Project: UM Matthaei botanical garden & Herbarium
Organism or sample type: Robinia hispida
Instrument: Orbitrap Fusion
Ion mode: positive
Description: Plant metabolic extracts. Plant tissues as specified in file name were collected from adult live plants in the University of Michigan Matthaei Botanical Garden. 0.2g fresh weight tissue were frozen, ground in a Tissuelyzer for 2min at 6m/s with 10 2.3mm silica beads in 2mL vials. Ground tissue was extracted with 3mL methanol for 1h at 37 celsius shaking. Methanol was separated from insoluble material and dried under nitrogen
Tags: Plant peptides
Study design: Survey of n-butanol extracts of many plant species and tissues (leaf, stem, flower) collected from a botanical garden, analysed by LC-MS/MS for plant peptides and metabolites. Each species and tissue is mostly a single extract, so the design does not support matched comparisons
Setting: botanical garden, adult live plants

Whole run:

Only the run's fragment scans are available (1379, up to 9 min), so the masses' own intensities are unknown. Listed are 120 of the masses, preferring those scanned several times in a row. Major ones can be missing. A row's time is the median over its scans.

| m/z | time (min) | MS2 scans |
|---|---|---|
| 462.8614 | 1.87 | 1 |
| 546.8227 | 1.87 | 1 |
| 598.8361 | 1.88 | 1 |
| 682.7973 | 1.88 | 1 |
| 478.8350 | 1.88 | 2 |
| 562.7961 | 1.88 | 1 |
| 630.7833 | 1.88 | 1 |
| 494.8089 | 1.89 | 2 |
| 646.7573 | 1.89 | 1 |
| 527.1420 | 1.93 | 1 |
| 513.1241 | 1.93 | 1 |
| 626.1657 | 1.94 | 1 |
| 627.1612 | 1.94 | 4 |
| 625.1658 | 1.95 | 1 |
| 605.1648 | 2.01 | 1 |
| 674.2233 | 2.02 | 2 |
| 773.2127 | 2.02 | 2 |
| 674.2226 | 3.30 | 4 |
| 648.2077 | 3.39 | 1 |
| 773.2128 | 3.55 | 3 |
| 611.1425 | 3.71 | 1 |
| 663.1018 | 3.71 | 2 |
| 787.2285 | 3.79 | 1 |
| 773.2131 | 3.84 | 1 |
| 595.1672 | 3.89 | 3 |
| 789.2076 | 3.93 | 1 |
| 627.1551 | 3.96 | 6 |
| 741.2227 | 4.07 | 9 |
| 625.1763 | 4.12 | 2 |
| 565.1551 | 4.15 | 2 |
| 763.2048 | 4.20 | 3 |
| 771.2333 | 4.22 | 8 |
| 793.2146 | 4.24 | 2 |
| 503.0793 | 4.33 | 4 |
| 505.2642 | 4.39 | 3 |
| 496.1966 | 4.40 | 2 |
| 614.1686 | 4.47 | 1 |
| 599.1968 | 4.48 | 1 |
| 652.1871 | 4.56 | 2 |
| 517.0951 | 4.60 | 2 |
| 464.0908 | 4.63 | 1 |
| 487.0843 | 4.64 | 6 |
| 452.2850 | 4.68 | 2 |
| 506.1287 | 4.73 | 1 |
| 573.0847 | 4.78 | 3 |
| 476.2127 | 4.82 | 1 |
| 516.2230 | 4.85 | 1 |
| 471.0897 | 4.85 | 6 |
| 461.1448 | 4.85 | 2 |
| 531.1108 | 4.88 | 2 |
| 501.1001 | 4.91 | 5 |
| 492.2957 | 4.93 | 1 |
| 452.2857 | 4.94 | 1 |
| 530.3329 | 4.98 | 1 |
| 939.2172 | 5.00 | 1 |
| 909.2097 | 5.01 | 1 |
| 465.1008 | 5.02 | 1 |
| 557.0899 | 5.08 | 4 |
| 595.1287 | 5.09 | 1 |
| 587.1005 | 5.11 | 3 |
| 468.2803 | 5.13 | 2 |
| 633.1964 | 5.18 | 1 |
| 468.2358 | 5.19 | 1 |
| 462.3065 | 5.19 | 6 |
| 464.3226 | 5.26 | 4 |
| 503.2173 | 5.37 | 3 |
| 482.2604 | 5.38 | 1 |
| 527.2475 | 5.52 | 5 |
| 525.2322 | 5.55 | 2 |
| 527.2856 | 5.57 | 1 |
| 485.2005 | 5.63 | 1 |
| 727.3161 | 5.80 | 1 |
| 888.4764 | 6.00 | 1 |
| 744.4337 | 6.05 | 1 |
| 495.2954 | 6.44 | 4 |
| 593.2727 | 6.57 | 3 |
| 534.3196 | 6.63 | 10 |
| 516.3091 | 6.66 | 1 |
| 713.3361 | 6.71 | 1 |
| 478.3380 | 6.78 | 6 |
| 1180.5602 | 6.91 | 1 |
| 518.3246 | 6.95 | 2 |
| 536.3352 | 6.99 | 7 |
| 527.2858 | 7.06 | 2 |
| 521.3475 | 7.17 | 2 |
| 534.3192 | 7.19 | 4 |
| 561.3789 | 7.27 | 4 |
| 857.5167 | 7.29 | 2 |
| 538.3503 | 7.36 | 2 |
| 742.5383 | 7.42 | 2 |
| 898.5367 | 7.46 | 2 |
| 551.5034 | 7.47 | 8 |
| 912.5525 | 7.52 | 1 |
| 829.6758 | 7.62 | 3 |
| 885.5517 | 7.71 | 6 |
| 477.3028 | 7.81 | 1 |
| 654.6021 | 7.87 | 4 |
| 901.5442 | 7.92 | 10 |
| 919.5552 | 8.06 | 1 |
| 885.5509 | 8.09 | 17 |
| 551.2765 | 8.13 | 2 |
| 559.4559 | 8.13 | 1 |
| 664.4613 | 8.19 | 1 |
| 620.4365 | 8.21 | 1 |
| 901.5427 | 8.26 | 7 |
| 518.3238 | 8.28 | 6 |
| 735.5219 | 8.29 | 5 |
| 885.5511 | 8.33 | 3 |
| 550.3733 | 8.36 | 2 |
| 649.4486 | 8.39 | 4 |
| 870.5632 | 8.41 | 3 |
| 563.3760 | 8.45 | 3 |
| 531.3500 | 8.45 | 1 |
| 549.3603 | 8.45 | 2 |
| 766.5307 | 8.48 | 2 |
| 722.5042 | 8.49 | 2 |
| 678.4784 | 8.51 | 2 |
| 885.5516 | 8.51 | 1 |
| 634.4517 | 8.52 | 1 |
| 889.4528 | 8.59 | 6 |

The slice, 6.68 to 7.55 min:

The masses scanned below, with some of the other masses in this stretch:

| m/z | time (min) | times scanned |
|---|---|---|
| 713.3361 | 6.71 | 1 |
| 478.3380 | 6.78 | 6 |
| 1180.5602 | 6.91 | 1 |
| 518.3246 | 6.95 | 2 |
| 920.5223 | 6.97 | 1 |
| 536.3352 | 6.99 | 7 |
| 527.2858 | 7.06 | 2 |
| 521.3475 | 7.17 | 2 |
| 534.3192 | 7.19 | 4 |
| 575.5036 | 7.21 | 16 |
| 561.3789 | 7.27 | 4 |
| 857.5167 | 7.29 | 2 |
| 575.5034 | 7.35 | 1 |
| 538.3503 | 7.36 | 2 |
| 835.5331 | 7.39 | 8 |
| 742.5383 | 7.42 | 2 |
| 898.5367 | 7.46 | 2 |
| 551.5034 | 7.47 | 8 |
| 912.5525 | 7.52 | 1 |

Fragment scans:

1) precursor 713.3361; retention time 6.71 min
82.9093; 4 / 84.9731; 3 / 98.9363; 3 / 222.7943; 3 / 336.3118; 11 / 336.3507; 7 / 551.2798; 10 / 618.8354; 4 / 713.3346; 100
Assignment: Ion formula probably C33H54NaO15+. This ion alone may not settle the call.

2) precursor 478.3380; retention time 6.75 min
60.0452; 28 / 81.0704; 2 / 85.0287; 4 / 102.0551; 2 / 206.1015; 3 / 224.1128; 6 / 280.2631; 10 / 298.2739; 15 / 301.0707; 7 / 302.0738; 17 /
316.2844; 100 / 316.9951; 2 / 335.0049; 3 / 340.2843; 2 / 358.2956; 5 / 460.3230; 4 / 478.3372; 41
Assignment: Ion C24H48NO8+, likely [M+H]+ of C24H47NO8; structure open.
Fragment ions: 478.3372 C24H48NO8+ (precursor); 358.2956 C20H40NO4+; 316.2844 C18H38NO3+; 298.2739 C18H36NO2+; 280.2631 C18H34NO+; 224.1128 C8H18NO6+; 60.0452 C2H6NO+

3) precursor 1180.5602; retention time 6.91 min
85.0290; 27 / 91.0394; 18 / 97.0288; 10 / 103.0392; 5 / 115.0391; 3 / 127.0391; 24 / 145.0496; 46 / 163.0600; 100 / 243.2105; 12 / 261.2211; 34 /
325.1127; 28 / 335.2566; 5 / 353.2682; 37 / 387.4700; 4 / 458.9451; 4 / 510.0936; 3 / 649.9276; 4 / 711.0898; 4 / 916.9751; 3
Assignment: Low-mass fragments fit 127.0391 C6H7O3+, 97.0288 C5H5O2+, 91.0394 C3H7O3+, 85.0290 C4H5O2+.

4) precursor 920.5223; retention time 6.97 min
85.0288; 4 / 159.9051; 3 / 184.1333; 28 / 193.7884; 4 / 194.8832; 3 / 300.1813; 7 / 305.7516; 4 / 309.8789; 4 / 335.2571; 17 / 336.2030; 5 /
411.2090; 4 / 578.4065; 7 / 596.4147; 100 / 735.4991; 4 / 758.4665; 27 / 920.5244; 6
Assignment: Ion formula probably C45H78NO18+. The call may need more than this one scan.
Fragment ions: 920.5244 C45H78NO18+ (precursor); 596.4147 C33H58NO8+; 578.4065 C33H56NO7+; 336.2030 C15H30NO7+; 335.2571 C21H35O3+; 300.1813 C15H26NO5+; 184.1333 C10H18NO2+

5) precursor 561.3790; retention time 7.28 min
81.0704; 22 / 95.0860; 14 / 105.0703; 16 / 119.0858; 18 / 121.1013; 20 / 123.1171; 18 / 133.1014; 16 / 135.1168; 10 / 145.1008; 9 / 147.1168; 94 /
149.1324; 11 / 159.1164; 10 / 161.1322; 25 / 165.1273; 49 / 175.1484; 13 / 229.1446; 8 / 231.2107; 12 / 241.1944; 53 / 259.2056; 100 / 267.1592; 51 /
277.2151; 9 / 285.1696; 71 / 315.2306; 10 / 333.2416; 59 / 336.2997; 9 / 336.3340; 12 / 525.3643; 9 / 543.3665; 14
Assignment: Ion formula C33H53O7+; adduct and structure open.
Fragment ions: 543.3665 C33H51O6+ (H2O lost); 333.2416 C21H33O3+; 315.2306 C21H31O2+; 285.1696 C15H25O5+; 277.2151 C18H29O2+; 267.1592 C15H23O4+; 259.2056 C18H27O+; 241.1944 C18H25+; 231.2107 C17H27+; 229.1446 C12H21O4+; 175.1484 C13H19+; 165.1273 C11H17O+; 161.1322 C12H17+; 159.1164 C12H15+; 149.1324 C11H17+; 147.1168 C11H15+; 145.1008 C11H13+; 135.1168 C10H15+; 133.1014 C10H13+; 123.1171 C9H15+; 121.1013 C9H13+; 119.0858 C9H11+; 105.0703 C8H9+; 95.0860 C7H11+; 81.0704 C6H9+

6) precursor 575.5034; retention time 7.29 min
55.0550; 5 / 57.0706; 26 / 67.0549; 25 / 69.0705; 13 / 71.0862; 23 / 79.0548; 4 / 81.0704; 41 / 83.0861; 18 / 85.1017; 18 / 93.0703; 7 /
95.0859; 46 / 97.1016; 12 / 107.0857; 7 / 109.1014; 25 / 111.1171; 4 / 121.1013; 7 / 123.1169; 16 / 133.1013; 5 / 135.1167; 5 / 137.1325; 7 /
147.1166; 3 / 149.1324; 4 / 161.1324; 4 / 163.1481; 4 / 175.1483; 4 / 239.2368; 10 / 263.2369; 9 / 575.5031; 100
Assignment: Ion formula C37H67O4+; adduct and structure open.
Fragment ions: 575.5031 C37H67O4+ (precursor); 263.2369 C18H31O+; 239.2368 C16H31O+; 175.1483 C13H19+; 163.1481 C12H19+; 161.1324 C12H17+; 149.1324 C11H17+; 147.1166 C11H15+; 137.1325 C10H17+; 135.1167 C10H15+; 133.1013 C10H13+; 123.1169 C9H15+; 121.1013 C9H13+; 111.1171 C8H15+; 109.1014 C8H13+; 107.0857 C8H11+; 97.1016 C7H13+; 95.0859 C7H11+; 93.0703 C7H9+; 85.1017 C6H13+; 83.0861 C6H11+; 81.0704 C6H9+; 79.0548 C6H7+; 71.0862 C5H11+; 69.0705 C5H9+; 67.0549 C5H7+; 57.0706 C4H9+; 55.0550 C4H7+

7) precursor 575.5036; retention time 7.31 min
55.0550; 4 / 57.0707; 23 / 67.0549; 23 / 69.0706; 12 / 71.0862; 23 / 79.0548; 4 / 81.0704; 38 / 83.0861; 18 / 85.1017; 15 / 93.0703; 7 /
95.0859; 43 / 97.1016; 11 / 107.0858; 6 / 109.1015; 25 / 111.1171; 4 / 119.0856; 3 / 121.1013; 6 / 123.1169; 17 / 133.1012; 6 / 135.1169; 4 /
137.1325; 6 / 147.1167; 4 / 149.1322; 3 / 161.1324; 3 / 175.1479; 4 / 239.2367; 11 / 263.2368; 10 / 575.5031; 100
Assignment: Ion formula C37H67O4+; adduct and structure open.
Fragment ions: 575.5031 C37H67O4+ (precursor); 263.2368 C18H31O+; 239.2367 C16H31O+; 175.1479 C13H19+; 161.1324 C12H17+; 149.1322 C11H17+; 147.1167 C11H15+; 137.1325 C10H17+; 135.1169 C10H15+; 133.1012 C10H13+; 123.1169 C9H15+; 121.1013 C9H13+; 119.0856 C9H11+; 111.1171 C8H15+; 109.1015 C8H13+; 107.0858 C8H11+; 97.1016 C7H13+; 95.0859 C7H11+; 93.0703 C7H9+; 85.1017 C6H13+; 83.0861 C6H11+; 81.0704 C6H9+; 79.0548 C6H7+; 71.0862 C5H11+; 69.0706 C5H9+; 67.0549 C5H7+; 57.0707 C4H9+; 55.0550 C4H7+

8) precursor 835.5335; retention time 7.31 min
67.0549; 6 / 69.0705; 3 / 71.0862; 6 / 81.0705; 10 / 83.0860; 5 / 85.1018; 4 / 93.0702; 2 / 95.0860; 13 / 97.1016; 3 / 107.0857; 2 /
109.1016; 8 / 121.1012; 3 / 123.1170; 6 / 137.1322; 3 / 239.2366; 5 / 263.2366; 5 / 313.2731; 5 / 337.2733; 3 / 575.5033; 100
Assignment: Ion C43H80O13P+, likely [M+H]+ of C43H79O13P; structure open.
Fragment ions: 575.5033 C37H67O4+; 313.2731 C19H37O3+; 263.2366 C18H31O+; 239.2366 C16H31O+; 123.1170 C9H15+; 109.1016 C8H13+; 95.0860 C7H11+; 85.1018 C6H13+; 83.0860 C6H11+; 81.0705 C6H9+; 71.0862 C5H11+; 67.0549 C5H7+

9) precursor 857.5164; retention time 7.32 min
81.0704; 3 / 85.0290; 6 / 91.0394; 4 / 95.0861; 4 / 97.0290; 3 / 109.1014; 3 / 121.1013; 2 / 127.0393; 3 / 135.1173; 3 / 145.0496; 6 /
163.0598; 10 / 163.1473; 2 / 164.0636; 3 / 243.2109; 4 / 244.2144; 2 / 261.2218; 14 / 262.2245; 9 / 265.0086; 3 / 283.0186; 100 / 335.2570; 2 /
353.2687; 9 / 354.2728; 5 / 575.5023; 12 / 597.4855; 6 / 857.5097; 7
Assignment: Probably PI 34:2, C43H79O13P, as [M+Na]+.
Fragment ions: 857.5097 C43H79NaO13P+ (precursor); 353.2687 C21H37O4+; 283.0186 C6H13NaO9P+; 261.2218 C18H29O+; 243.2109 C18H27+; 163.0598 C6H11O5+; 145.0496 C6H9O4+; 91.0394 C3H7O3+; 85.0290 C4H5O2+

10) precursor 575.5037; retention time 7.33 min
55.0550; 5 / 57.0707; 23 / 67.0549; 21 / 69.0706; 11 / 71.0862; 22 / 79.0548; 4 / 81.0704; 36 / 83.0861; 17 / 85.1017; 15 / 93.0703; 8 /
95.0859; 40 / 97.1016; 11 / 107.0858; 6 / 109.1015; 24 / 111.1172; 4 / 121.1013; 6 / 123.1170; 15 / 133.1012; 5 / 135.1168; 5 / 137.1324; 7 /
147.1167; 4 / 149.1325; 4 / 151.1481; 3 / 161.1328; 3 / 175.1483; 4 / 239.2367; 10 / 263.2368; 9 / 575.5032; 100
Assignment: Ion formula C37H67O4+; adduct and structure open.
Fragment ions: 575.5032 C37H67O4+ (precursor); 263.2368 C18H31O+; 239.2367 C16H31O+; 175.1483 C13H19+; 161.1328 C12H17+; 151.1481 C11H19+; 149.1325 C11H17+; 147.1167 C11H15+; 137.1324 C10H17+; 135.1168 C10H15+; 133.1012 C10H13+; 123.1170 C9H15+; 121.1013 C9H13+; 111.1172 C8H15+; 109.1015 C8H13+; 107.0858 C8H11+; 97.1016 C7H13+; 95.0859 C7H11+; 93.0703 C7H9+; 85.1017 C6H13+; 83.0861 C6H11+; 81.0704 C6H9+; 79.0548 C6H7+; 71.0862 C5H11+; 69.0706 C5H9+; 67.0549 C5H7+; 57.0707 C4H9+; 55.0550 C4H7+

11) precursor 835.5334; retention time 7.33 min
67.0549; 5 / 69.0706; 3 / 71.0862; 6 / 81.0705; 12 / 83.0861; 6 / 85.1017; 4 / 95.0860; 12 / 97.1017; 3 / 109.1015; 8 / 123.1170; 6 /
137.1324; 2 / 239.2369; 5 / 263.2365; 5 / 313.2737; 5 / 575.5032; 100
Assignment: Ion C43H80O13P+, likely [M+H]+ of C43H79O13P; structure open. Likely class: Glycerophospholipids.
Fragment ions: 575.5032 C37H67O4+; 313.2737 C19H37O3+; 263.2365 C18H31O+; 239.2369 C16H31O+; 123.1170 C9H15+; 109.1015 C8H13+; 95.0860 C7H11+; 85.1017 C6H13+; 83.0861 C6H11+; 81.0705 C6H9+; 71.0862 C5H11+; 67.0549 C5H7+

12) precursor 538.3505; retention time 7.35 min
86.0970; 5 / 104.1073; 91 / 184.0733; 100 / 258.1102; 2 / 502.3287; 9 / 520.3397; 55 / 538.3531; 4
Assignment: [M+H]+ of LPC 18:1;O, C26H52NO8P.
Fragment ions: 538.3531 C26H53NO8P+ (precursor); 520.3397 C26H51NO7P+ (H2O lost); 502.3287 C26H49NO6P+ (2 H2O lost); 184.0733 C5H15NO4P+; 104.1073 C5H14NO+; 86.0970 C5H12N+

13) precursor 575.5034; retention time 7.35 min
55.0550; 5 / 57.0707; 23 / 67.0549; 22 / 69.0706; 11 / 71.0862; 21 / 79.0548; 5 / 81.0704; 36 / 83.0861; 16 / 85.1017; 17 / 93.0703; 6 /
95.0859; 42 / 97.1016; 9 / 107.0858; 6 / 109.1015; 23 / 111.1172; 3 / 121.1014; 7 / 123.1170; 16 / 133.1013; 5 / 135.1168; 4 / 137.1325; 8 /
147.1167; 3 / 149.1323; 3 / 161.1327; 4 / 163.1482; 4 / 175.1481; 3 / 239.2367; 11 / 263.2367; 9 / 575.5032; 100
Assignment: Ion formula C37H67O4+; adduct and structure open.
Fragment ions: 575.5032 C37H67O4+ (precursor); 263.2367 C18H31O+; 239.2367 C16H31O+; 175.1481 C13H19+; 163.1482 C12H19+; 161.1327 C12H17+; 149.1323 C11H17+; 147.1167 C11H15+; 137.1325 C10H17+; 135.1168 C10H15+; 133.1013 C10H13+; 123.1170 C9H15+; 121.1014 C9H13+; 111.1172 C8H15+; 109.1015 C8H13+; 107.0858 C8H11+; 97.1016 C7H13+; 95.0859 C7H11+; 93.0703 C7H9+; 85.1017 C6H13+; 83.0861 C6H11+; 81.0704 C6H9+; 79.0548 C6H7+; 71.0862 C5H11+; 69.0706 C5H9+; 67.0549 C5H7+; 57.0707 C4H9+; 55.0550 C4H7+

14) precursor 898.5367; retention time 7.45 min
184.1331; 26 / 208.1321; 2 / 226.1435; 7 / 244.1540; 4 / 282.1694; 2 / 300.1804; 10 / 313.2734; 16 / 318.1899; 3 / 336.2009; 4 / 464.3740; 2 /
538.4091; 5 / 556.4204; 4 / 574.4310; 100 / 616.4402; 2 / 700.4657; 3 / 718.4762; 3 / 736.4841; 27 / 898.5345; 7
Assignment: Losses from the precursor: C6H10O5 to 736.4841, C12H20O10 to 574.4310.

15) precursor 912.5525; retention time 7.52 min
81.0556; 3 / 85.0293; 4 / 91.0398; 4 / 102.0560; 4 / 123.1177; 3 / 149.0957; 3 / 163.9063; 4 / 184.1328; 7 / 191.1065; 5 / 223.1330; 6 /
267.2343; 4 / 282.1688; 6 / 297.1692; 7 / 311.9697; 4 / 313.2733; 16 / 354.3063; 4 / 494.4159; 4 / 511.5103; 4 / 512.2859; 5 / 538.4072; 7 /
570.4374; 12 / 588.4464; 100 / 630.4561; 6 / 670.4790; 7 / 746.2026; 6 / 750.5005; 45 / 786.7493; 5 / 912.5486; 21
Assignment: Ion formula probably C44H82NO18+.
Fragment ions: 912.5486 C44H82NO18+ (precursor); 750.5005 C38H72NO13+; 630.4561 C34H64NO9+; 588.4464 C32H62NO8+; 570.4374 C32H60NO7+; 511.5103 C33H67O3+; 313.2733 C19H37O3+; 297.1692 C16H25O5+; 282.1688 C15H24NO4+; 223.1330 C13H19O3+; 191.1065 C12H15O2+; 184.1328 C10H18NO2+; 102.0560 C4H8NO2+

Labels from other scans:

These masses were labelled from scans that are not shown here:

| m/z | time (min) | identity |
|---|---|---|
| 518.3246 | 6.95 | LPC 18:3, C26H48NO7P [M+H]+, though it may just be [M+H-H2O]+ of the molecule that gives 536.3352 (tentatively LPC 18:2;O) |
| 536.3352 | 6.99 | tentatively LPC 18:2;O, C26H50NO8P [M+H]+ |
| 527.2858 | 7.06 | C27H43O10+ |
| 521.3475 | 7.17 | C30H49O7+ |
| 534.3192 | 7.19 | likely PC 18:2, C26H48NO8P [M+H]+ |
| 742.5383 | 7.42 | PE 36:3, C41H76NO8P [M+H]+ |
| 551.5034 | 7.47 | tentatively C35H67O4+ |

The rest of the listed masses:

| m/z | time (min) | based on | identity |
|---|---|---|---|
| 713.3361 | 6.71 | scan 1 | tentatively C33H54NaO15+ |
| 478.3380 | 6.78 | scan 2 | probably C24H47NO8 [M+H]+ |
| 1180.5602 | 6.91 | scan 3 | not assigned |
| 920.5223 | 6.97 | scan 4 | tentatively C45H78NO18+ |
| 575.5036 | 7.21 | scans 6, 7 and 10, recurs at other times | C37H67O4+ (perhaps background, or a peak's tail) |
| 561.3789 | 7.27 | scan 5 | C33H53O7+ |
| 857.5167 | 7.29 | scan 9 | likely PI 34:2, C43H79O13P [M+Na]+ |
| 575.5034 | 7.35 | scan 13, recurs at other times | C37H67O4+ (perhaps background, or a peak's tail) |
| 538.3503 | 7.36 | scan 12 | LPC 18:1;O, C26H52NO8P [M+H]+ |
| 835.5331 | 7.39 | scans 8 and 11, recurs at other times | probably C43H79O13P [M+H]+ (perhaps background, or a peak's tail) |
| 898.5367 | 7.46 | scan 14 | not assigned |
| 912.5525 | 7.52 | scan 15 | tentatively C44H82NO18+ |